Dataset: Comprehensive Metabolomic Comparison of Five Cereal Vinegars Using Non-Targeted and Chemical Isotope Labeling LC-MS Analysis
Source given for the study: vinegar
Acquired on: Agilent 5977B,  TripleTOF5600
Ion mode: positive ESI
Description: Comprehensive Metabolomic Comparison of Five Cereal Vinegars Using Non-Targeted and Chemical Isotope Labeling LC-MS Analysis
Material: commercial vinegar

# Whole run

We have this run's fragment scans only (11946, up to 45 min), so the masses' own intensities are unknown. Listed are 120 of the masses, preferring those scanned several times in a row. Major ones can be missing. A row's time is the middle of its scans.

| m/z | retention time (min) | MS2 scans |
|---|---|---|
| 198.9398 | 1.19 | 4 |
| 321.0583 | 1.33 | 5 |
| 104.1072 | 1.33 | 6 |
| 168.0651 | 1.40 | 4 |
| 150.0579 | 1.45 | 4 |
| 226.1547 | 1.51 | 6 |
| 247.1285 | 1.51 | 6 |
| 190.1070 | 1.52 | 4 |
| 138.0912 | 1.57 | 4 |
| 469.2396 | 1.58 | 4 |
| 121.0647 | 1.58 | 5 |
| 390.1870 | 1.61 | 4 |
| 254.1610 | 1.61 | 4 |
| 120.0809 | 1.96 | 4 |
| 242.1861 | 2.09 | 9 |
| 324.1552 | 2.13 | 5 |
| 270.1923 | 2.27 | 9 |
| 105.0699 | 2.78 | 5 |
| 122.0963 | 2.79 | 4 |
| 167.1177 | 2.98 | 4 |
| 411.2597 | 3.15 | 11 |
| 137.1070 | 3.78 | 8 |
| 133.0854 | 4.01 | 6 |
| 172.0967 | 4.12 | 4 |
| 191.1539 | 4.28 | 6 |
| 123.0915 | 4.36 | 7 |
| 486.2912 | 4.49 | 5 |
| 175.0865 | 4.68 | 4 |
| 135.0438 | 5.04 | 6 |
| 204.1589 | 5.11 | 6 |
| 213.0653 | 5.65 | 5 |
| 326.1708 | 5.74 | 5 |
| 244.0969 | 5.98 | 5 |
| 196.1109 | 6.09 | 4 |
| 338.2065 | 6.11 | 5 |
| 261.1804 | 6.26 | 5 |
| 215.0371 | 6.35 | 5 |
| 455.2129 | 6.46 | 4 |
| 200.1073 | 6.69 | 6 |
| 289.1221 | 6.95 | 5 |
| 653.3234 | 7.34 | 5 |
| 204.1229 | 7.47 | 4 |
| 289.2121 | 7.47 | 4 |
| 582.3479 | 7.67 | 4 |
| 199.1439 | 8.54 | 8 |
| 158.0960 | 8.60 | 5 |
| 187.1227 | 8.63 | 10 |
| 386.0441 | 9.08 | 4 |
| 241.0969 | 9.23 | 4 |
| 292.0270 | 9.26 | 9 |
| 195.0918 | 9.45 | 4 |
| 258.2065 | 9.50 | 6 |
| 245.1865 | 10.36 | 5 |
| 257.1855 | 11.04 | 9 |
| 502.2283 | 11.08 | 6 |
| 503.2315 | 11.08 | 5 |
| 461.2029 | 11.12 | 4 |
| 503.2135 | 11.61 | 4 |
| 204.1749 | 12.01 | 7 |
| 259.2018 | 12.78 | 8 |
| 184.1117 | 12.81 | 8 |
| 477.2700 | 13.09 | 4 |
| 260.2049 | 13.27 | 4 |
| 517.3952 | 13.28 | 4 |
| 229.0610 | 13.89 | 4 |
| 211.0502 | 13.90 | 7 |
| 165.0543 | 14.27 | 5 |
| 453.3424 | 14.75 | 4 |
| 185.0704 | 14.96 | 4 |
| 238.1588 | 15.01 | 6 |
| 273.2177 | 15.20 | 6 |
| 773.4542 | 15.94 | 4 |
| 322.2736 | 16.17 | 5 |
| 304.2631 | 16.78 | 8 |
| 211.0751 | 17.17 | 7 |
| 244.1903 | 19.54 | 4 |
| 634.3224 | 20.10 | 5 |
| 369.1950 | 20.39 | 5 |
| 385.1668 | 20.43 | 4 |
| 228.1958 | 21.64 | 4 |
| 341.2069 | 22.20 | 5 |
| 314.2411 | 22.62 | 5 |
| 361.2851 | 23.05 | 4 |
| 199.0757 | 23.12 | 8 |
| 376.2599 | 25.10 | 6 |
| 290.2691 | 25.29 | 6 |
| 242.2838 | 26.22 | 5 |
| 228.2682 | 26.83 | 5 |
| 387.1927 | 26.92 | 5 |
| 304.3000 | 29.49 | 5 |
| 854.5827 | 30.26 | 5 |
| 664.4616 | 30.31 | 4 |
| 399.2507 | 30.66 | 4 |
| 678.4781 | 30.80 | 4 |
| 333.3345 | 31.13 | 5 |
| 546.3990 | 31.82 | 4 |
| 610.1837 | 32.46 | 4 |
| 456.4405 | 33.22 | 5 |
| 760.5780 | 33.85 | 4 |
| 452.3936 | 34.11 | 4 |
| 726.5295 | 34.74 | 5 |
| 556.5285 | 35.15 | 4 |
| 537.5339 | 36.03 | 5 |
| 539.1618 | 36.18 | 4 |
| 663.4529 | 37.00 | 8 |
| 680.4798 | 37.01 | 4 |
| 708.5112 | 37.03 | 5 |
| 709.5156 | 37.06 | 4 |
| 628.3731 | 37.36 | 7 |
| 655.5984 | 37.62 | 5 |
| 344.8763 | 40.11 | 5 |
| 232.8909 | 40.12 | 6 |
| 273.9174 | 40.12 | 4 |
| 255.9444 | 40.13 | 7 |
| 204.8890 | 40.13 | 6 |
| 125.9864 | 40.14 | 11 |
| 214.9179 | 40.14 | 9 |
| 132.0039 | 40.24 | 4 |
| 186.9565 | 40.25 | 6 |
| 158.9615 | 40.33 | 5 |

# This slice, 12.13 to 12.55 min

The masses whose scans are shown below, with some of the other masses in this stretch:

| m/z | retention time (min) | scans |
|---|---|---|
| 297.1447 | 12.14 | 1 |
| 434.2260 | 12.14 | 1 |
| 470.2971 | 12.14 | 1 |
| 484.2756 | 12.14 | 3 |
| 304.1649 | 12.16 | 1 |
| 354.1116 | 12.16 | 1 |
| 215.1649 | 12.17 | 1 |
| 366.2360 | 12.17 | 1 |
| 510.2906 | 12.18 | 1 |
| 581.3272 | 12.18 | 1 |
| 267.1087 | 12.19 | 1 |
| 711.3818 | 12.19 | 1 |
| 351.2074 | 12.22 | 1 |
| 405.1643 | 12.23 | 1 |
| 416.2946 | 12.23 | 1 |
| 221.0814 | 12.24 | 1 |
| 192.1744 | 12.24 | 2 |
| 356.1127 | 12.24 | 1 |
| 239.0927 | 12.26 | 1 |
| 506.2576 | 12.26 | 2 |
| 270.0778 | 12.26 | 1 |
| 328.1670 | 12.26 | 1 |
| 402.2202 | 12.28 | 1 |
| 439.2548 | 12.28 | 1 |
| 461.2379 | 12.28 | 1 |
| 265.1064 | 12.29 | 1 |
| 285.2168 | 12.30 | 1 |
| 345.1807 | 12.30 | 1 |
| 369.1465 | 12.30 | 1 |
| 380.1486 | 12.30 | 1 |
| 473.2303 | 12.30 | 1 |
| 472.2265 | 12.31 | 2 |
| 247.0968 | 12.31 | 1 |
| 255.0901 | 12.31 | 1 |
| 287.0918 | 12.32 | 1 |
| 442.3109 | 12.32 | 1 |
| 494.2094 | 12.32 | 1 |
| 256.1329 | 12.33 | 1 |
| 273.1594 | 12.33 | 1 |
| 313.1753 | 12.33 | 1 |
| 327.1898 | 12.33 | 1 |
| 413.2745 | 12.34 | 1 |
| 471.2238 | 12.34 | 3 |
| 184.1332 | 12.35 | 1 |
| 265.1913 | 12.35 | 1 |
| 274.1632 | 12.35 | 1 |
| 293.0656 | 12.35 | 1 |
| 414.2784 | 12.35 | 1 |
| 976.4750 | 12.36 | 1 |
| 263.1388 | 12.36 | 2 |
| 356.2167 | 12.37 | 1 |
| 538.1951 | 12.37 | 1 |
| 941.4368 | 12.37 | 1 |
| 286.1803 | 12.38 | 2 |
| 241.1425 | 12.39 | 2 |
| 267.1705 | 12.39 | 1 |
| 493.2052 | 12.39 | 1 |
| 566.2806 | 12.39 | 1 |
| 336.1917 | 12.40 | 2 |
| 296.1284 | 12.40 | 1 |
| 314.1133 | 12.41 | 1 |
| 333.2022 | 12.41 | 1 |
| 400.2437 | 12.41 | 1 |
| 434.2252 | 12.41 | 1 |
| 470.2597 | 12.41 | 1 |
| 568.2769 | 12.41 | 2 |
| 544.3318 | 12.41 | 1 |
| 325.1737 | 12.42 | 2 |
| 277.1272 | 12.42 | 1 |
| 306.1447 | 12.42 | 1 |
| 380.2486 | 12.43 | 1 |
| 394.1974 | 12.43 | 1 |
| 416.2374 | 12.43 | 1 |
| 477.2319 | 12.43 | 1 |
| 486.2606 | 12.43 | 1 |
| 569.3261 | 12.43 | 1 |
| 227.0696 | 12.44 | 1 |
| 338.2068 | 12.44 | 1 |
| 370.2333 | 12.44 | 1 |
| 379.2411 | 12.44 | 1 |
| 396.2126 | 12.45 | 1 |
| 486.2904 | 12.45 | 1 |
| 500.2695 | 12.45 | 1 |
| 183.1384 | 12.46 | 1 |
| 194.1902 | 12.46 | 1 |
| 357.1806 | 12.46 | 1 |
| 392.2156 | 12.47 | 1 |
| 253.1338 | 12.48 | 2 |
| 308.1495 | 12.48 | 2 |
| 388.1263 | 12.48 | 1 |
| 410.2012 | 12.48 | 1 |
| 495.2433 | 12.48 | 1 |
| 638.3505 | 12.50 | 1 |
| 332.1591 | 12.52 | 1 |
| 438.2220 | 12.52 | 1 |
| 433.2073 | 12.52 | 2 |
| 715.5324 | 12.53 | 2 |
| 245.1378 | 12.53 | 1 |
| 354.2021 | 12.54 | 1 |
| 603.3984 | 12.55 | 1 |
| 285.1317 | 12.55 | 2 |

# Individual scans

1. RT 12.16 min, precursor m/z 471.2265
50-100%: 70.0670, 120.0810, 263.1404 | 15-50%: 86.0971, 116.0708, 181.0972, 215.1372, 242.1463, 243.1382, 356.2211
By mass alone: 120.0810 C8H10N+, 116.0708 C5H10NO2+, 86.0971 C5H12N+.

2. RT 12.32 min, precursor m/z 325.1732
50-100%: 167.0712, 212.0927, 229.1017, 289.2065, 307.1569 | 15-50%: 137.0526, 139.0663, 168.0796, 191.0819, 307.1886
Unassigned.

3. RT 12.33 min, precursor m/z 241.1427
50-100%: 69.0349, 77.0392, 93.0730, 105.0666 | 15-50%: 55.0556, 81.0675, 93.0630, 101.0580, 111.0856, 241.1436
Best ion formula, uncertain: C13H21O4+. Much of the strong signal is not assigned to this ion.

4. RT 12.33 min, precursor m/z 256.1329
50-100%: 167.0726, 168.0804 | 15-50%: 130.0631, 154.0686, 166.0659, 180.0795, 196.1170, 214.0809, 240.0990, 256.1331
Ion C16H18NO2+, likely [M+H]+ of C16H17NO2; structure open.

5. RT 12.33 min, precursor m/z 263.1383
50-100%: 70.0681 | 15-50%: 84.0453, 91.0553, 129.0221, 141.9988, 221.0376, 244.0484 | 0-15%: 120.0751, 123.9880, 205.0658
Composition C14H19N2O3+; not identified further. A better scan would help confirm this. Much of the strong signal is not assigned to this ion.

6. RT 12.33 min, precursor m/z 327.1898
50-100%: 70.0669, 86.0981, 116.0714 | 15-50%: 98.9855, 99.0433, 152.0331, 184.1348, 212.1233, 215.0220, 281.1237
By mass alone: 116.0714 C5H10NO2+.

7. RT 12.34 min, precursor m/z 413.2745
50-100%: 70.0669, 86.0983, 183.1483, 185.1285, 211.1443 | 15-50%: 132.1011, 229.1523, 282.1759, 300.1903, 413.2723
Ion C20H37N4O5+, likely [M+H]+ of C20H36N4O5; structure open.

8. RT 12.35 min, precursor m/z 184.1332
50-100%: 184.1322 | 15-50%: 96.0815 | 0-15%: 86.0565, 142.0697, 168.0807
Ion C10H18NO2+, likely [M+H]+ of C10H17NO2; structure open.

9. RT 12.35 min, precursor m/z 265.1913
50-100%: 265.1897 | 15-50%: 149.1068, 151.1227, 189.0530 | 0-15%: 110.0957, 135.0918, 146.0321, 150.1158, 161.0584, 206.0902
By mass alone: 135.0918 C8H11N2+.

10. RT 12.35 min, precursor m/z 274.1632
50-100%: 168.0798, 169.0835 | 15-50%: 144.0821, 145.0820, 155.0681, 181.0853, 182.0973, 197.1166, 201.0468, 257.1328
Best ion formula, uncertain: C16H21N2O2+. The selected precursor is its M+1 isotope peak.

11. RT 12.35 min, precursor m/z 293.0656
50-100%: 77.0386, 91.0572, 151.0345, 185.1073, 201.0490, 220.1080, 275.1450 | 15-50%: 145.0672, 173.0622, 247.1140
By mass alone: 77.0386 C6H5+.

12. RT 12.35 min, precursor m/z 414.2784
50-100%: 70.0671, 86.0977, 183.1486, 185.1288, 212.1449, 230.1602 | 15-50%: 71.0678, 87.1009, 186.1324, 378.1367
Best ion formula, uncertain: C20H37N4O5+. The selected precursor is its M+1 isotope peak.

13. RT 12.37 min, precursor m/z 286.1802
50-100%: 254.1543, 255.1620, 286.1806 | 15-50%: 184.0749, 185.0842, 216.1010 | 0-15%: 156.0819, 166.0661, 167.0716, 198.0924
Precursor loses CH4O to 254.1543. Tentative formulas, best first: C18H24NO2+ 0.90. The first would be C18H23NO2 as [M+H]+. If C18H24NO2+: assigned product ions: 254.1543 C17H20NO+, 216.1010 C13H14NO2+, 198.0924 C13H12NO+, 184.0749 C12H10NO+, 156.0819 C11H10N+.

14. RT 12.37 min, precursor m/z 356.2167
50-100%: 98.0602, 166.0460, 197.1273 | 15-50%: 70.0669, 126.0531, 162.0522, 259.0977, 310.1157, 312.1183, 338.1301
Best ion formula, uncertain: C17H30N3O5+.

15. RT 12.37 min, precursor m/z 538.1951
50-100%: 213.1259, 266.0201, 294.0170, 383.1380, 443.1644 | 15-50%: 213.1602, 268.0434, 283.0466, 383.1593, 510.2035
Precursor loses CO to 510.2035.

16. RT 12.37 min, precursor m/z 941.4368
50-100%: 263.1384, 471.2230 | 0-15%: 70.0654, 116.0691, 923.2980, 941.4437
Best ion formula, uncertain: C48H61N8O12+.
Peak assignments: 70.0654 C4H8N+; 941.4437 C48H61N8O12+ precursor

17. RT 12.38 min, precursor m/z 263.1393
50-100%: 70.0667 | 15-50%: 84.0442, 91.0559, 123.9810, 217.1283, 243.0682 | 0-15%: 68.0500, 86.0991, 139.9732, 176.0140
Composition C14H19N2O3+; not identified further. A better scan would help confirm this. Much of the strong signal is not assigned to this ion.

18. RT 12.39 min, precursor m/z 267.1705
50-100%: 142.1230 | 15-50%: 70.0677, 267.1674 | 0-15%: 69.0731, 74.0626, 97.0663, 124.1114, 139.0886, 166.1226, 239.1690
Ion C14H23N2O3+, likely [M+H]+ of C14H22N2O3; structure open. A better scan would help confirm this.
Peak assignments: 124.1114 C8H14N+; 142.1230 C8H16NO+; 166.1226 C10H16NO+

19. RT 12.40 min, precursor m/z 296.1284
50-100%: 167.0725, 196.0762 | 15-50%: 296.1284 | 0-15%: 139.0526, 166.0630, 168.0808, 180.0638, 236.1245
Best ion formula, uncertain: C18H18NO3+.
Peak assignments: 167.0725 C12H9N+•; 168.0808 C12H10N+; 196.0762 C13H10NO+; 296.1284 C18H18NO3+ precursor

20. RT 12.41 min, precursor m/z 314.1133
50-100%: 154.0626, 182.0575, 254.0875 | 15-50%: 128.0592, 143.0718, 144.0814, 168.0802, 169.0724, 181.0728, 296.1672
By mass alone: 144.0814 C10H10N+.

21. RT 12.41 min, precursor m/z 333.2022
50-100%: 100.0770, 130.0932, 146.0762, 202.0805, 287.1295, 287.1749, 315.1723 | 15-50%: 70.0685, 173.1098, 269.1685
By mass alone: 100.0770 C5H10NO+.

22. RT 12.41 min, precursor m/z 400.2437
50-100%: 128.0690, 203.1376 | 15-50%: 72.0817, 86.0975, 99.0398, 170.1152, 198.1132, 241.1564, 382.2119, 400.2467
By mass alone: 86.0975 C5H12N+, 72.0817 C4H10N+.

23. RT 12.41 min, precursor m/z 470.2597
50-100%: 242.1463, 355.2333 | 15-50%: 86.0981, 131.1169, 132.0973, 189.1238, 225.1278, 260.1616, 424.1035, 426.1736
Best ion formula, uncertain: C20H40NO11+. This spectrum alone may not be enough to confirm it. Much of the strong signal is not assigned to this ion.

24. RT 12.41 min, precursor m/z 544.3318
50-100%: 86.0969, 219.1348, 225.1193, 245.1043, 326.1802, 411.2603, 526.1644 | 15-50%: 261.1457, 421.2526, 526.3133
By mass alone: 86.0969 C5H12N+.

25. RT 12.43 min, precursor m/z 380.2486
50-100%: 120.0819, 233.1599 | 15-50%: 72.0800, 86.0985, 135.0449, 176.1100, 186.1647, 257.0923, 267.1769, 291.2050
By mass alone: 120.0819 C8H10N+, 72.0800 C4H10N+.

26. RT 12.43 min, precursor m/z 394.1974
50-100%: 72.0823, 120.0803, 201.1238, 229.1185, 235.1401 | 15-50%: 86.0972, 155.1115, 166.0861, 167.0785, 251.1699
Composition C19H28N3O6+; not identified further.
Peak assignments: 86.0972 C5H12N+; 120.0803 C8H10N+; 166.0861 C9H12NO2+; 201.1238 C9H17N2O3+; 229.1185 C10H17N2O4+

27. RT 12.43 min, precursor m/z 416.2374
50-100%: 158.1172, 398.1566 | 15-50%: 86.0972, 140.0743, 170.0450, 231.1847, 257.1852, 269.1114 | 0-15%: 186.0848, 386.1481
By mass alone: 86.0972 C5H12N+.

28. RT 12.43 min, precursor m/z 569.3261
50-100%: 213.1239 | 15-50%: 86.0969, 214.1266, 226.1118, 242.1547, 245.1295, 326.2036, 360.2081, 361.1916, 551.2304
By mass alone: 86.0969 C5H12N+.

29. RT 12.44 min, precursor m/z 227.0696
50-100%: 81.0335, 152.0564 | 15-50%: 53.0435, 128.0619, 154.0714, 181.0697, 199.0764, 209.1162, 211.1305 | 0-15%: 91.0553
Best ion formula, uncertain: C14H11O3+.

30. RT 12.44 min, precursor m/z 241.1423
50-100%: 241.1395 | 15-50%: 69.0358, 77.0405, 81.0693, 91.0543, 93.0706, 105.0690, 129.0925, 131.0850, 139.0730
By mass alone: 93.0706 C7H9+, 91.0543 C7H7+.

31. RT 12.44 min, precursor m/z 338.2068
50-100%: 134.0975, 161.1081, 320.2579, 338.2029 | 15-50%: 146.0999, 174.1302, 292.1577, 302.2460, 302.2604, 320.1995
By mass alone: 134.0975 C9H12N+.

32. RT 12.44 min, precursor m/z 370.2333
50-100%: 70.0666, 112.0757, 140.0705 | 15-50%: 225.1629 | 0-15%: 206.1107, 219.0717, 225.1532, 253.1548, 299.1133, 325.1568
Ion C18H32N3O5+, likely [M+H]+ of C18H31N3O5; structure open.
Peak assignments: 112.0757 C6H10NO+; 140.0705 C7H10NO2+; 225.1532 C16H19N+•; 225.1629 C17H21+; 253.1548 C13H21N2O3+
Ranked candidates for C18H31N3O5 [M+H]+: CCC(C)C(NC(=O)C(NC(=O)C1CCCN1C(C)=O)C(C)C)C(=O)O (in silico) (0.09); CC(=O)N1CCCC1C(=O)NC(C(=O)NC(CC(C)C)C(=O)O)C(C)C (in silico) (0.05); something else (0.86)

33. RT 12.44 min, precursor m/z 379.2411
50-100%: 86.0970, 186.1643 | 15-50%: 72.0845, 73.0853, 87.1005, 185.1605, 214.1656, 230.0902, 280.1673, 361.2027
By mass alone: 86.0970 C5H12N+.

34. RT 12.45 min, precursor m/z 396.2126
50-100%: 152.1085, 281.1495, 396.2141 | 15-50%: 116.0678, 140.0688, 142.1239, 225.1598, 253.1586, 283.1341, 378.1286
Best ion formula, uncertain: C19H30N3O6+.
Peak assignments: 142.1239 C8H16NO+; 152.1085 C9H14NO+; 225.1598 C12H21N2O2+; 253.1586 C18H21O+; 281.1495 C14H21N2O4+; 283.1341 C18H19O3+; 396.2141 C19H30N3O6+ precursor

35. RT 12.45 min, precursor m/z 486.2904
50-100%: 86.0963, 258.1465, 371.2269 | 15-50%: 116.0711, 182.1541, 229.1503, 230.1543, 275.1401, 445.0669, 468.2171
Best ion formula, uncertain: C22H40N5O7+.
Peak assignments: 86.0963 C5H12N+; 116.0711 C5H10NO2+; 182.1541 C11H20NO+; 230.1543 C15H20NO+; 258.1465 C11H20N3O4+

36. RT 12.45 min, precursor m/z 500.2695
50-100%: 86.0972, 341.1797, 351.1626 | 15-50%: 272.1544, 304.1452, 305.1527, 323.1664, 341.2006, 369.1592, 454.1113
By mass alone: 86.0972 C5H12N+.

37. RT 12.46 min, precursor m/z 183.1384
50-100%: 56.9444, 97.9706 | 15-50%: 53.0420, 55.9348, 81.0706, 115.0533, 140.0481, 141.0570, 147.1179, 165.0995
Precursor loses 2 H2O to 147.1179. By mass alone: 81.0706 C6H9+.

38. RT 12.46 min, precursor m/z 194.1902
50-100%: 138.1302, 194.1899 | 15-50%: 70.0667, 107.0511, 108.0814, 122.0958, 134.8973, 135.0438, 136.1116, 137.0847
Ion C13H24N+, likely [M+H]+ of C13H23N; structure open. Much of the strong signal is not assigned to this ion.

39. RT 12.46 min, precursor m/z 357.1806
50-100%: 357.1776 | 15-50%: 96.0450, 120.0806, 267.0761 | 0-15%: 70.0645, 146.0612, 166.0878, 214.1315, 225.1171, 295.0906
By mass alone: 166.0878 C9H12NO2+, 120.0806 C8H10N+, 70.0645 C4H8N+.

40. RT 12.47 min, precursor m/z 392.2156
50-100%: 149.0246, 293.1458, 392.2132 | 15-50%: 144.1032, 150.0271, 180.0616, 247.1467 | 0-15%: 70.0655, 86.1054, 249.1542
By mass alone: 144.1032 C7H14NO2+, 70.0655 C4H8N+.

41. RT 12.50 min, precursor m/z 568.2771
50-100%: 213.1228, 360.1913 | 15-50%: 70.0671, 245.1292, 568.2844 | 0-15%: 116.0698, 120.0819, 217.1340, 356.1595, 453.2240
Ion C29H38N5O7+, likely [M+H]+ of C29H37N5O7; structure open.
Peak assignments: 120.0819 C8H10N+; 217.1340 C13H17N2O+; 245.1292 C14H17N2O2+; 568.2844 C29H38N5O7+ precursor
Ranked candidates for C29H37N5O7 [M+H]+: O=C1CCC(C(=O)N2CCCC2C(=O)NC(Cc2ccccc2)C(=O)N2CCCC2C(=O)N2CCCC2C(=O)O)N1 (in silico) (0.17); something else (0.83)

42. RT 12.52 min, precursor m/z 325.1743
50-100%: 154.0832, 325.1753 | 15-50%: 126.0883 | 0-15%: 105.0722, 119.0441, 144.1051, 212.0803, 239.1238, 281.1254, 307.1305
Best ion formula, uncertain: C14H26N2NaO5+. This ion alone may not settle the call.
Peak assignments: 126.0883 C5H13NNaO+; 154.0832 C6H13NNaO2+; 325.1753 C14H26N2NaO5+ precursor

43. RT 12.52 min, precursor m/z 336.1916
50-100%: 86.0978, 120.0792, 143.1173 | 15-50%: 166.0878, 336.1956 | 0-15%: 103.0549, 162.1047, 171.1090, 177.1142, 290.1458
[M+H]+ of C17H25N3O4; a weak lead is Gly-Leu-Phe, CC(C)CC(NC(=O)CN)C(=O)NC(Cc1ccccc1)C(=O)O or something close to it.
Peak assignments: 86.0978 C5H12N+; 103.0549 C8H7+; 143.1173 C7H15N2O+; 162.1047 C11H14O+•; 166.0878 C9H12NO2+; 336.1956 C17H26N3O4+ precursor
Ranked candidates for C17H25N3O4 [M+H]+: Gly-Leu-Phe, CC(C)CC(NC(=O)CN)C(=O)NC(Cc1ccccc1)C(=O)O (0.29); Gly-Ile-Phe, CCC(C)C(NC(=O)CN)C(=O)NC(Cc1ccccc1)C(=O)O (0.03); something else (0.68)

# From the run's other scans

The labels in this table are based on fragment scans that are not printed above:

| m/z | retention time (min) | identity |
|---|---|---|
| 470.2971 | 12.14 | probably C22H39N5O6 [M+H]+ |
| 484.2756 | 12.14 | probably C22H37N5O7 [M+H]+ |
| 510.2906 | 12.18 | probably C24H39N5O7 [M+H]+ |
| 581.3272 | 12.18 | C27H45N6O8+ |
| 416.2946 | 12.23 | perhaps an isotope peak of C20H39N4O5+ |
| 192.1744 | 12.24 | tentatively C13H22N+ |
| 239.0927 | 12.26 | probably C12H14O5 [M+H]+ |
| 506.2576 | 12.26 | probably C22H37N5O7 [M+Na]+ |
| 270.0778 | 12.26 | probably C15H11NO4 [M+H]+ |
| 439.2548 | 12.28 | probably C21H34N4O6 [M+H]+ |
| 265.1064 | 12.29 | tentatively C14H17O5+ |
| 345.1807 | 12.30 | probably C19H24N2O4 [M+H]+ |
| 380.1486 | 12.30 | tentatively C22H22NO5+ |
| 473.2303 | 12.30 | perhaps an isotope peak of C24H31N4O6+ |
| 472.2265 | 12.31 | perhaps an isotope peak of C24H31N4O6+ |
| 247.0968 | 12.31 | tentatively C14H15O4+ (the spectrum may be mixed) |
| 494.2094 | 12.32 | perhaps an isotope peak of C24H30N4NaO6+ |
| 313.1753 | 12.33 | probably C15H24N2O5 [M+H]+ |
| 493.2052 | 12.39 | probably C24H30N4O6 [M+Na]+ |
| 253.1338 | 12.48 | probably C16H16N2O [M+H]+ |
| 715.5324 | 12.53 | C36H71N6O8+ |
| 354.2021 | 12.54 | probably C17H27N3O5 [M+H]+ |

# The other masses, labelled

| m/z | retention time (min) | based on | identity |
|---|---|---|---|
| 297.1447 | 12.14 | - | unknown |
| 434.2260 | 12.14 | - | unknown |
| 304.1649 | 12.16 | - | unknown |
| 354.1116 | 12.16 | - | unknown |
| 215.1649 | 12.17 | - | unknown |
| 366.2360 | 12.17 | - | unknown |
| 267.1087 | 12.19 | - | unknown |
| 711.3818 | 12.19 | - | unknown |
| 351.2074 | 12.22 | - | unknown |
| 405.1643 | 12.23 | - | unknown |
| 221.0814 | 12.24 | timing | probably [M+H-H2O]+ of the molecule that gives 239.0927 (C12H14O5) |
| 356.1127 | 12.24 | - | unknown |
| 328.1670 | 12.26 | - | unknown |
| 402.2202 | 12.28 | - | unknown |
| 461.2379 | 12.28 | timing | probably [M+Na]+ of the molecule that gives 439.2548 (C21H34N4O6) |
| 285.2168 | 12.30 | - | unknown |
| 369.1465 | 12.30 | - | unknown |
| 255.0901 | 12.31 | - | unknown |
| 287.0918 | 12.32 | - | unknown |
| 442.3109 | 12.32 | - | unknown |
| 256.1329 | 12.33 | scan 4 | probably C16H17NO2 [M+H]+ |
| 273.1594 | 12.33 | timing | probably [M+NH4]+ of the molecule that gives 256.1329 (C16H17NO2) |
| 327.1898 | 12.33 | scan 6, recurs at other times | unknown (perhaps background, or a peak's tail) |
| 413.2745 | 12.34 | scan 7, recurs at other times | probably C20H36N4O5 [M+H]+ (perhaps background, or a peak's tail) |
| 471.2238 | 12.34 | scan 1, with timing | probably [M+H]+ of the molecule that gives 493.2052 (C24H30N4O6) |
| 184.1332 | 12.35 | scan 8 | probably C10H17NO2 [M+H]+ |
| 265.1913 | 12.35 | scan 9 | unknown |
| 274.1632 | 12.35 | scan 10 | perhaps an isotope peak of C16H21N2O2+ |
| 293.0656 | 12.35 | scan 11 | unknown |
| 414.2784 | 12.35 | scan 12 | perhaps an isotope peak of C20H37N4O5+ |
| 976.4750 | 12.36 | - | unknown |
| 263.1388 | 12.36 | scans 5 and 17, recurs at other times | probably C14H19N2O3+ (the spectrum may be mixed) (perhaps background, or a peak's tail) |
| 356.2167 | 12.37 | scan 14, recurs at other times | tentatively C17H30N3O5+ (perhaps background, or a peak's tail) |
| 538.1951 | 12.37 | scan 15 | unknown |
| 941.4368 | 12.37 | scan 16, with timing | probably [2M+H]+ of the molecule that gives 493.2052 (C24H30N4O6) |
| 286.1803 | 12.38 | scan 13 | unknown |
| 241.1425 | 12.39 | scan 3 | tentatively C13H21O4+ (the spectrum may be mixed) |
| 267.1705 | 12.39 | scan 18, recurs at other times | probably C14H22N2O3 [M+H]+ (perhaps background, or a peak's tail) |
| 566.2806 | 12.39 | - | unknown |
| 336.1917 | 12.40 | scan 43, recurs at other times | tentatively Gly-Leu-Phe or an isomer, C17H25N3O4 [M+H]+ (perhaps background, or a peak's tail) |
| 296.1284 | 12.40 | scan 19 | tentatively C18H18NO3+ |
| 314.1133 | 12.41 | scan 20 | unknown |
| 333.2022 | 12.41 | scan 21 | unknown |
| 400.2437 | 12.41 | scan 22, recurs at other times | unknown (perhaps background, or a peak's tail) |
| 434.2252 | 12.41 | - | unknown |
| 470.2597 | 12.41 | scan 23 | tentatively C20H40NO11+ (the spectrum may be mixed) |
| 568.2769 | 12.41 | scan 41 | probably C29H37N5O7 [M+H]+ |
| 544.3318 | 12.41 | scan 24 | unknown |
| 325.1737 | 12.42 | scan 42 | tentatively C14H26N2NaO5+ |
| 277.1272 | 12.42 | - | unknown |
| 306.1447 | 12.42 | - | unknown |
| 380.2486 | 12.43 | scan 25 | unknown |
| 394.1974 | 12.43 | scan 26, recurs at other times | C19H28N3O6+ (perhaps background, or a peak's tail) |
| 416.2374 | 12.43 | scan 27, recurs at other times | unknown (perhaps background, or a peak's tail) |
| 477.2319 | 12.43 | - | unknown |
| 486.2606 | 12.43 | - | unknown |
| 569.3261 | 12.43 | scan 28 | unknown |
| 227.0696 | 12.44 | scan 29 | tentatively C14H11O3+ |
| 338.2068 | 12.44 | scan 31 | unknown |
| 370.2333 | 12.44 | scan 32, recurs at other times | probably C18H31N3O5 [M+H]+ (perhaps background, or a peak's tail) |
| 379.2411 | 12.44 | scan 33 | unknown |
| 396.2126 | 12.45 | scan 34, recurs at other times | tentatively C19H30N3O6+ (perhaps background, or a peak's tail) |
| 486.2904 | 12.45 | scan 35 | tentatively C22H40N5O7+ |
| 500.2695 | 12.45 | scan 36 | unknown |
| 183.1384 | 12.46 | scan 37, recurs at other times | unknown (perhaps background, or a peak's tail) |
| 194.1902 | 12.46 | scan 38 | probably C13H23N [M+H]+ (the spectrum may be mixed) |
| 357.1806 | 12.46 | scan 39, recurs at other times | unknown (perhaps background, or a peak's tail) |
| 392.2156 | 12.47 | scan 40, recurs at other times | unknown (perhaps background, or a peak's tail) |
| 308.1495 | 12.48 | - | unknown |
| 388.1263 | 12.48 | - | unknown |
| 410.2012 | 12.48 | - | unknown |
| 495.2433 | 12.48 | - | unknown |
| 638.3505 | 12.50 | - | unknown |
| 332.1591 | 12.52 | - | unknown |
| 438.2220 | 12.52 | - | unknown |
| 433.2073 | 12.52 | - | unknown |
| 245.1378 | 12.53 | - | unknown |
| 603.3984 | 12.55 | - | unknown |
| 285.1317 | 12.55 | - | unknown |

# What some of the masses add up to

- At 12.26 min, 2 masses probably come from one molecule, C12H14O5: 239.0927 [M+H]+ and 221.0814 [M+H-H2O]+.
- At 12.28 min, 2 masses probably come from one molecule, C21H34N4O6: 439.2548 [M+H]+ and 461.2379 [M+Na]+.
- At 12.33 min, 2 masses probably come from one molecule, C16H17NO2: 256.1329 [M+H]+ and 273.1594 [M+NH4]+.
- At 12.39 min, 3 masses probably come from one molecule, C24H30N4O6: 493.2052 [M+Na]+, 471.2238 [M+H]+ and 941.4368 [2M+H]+.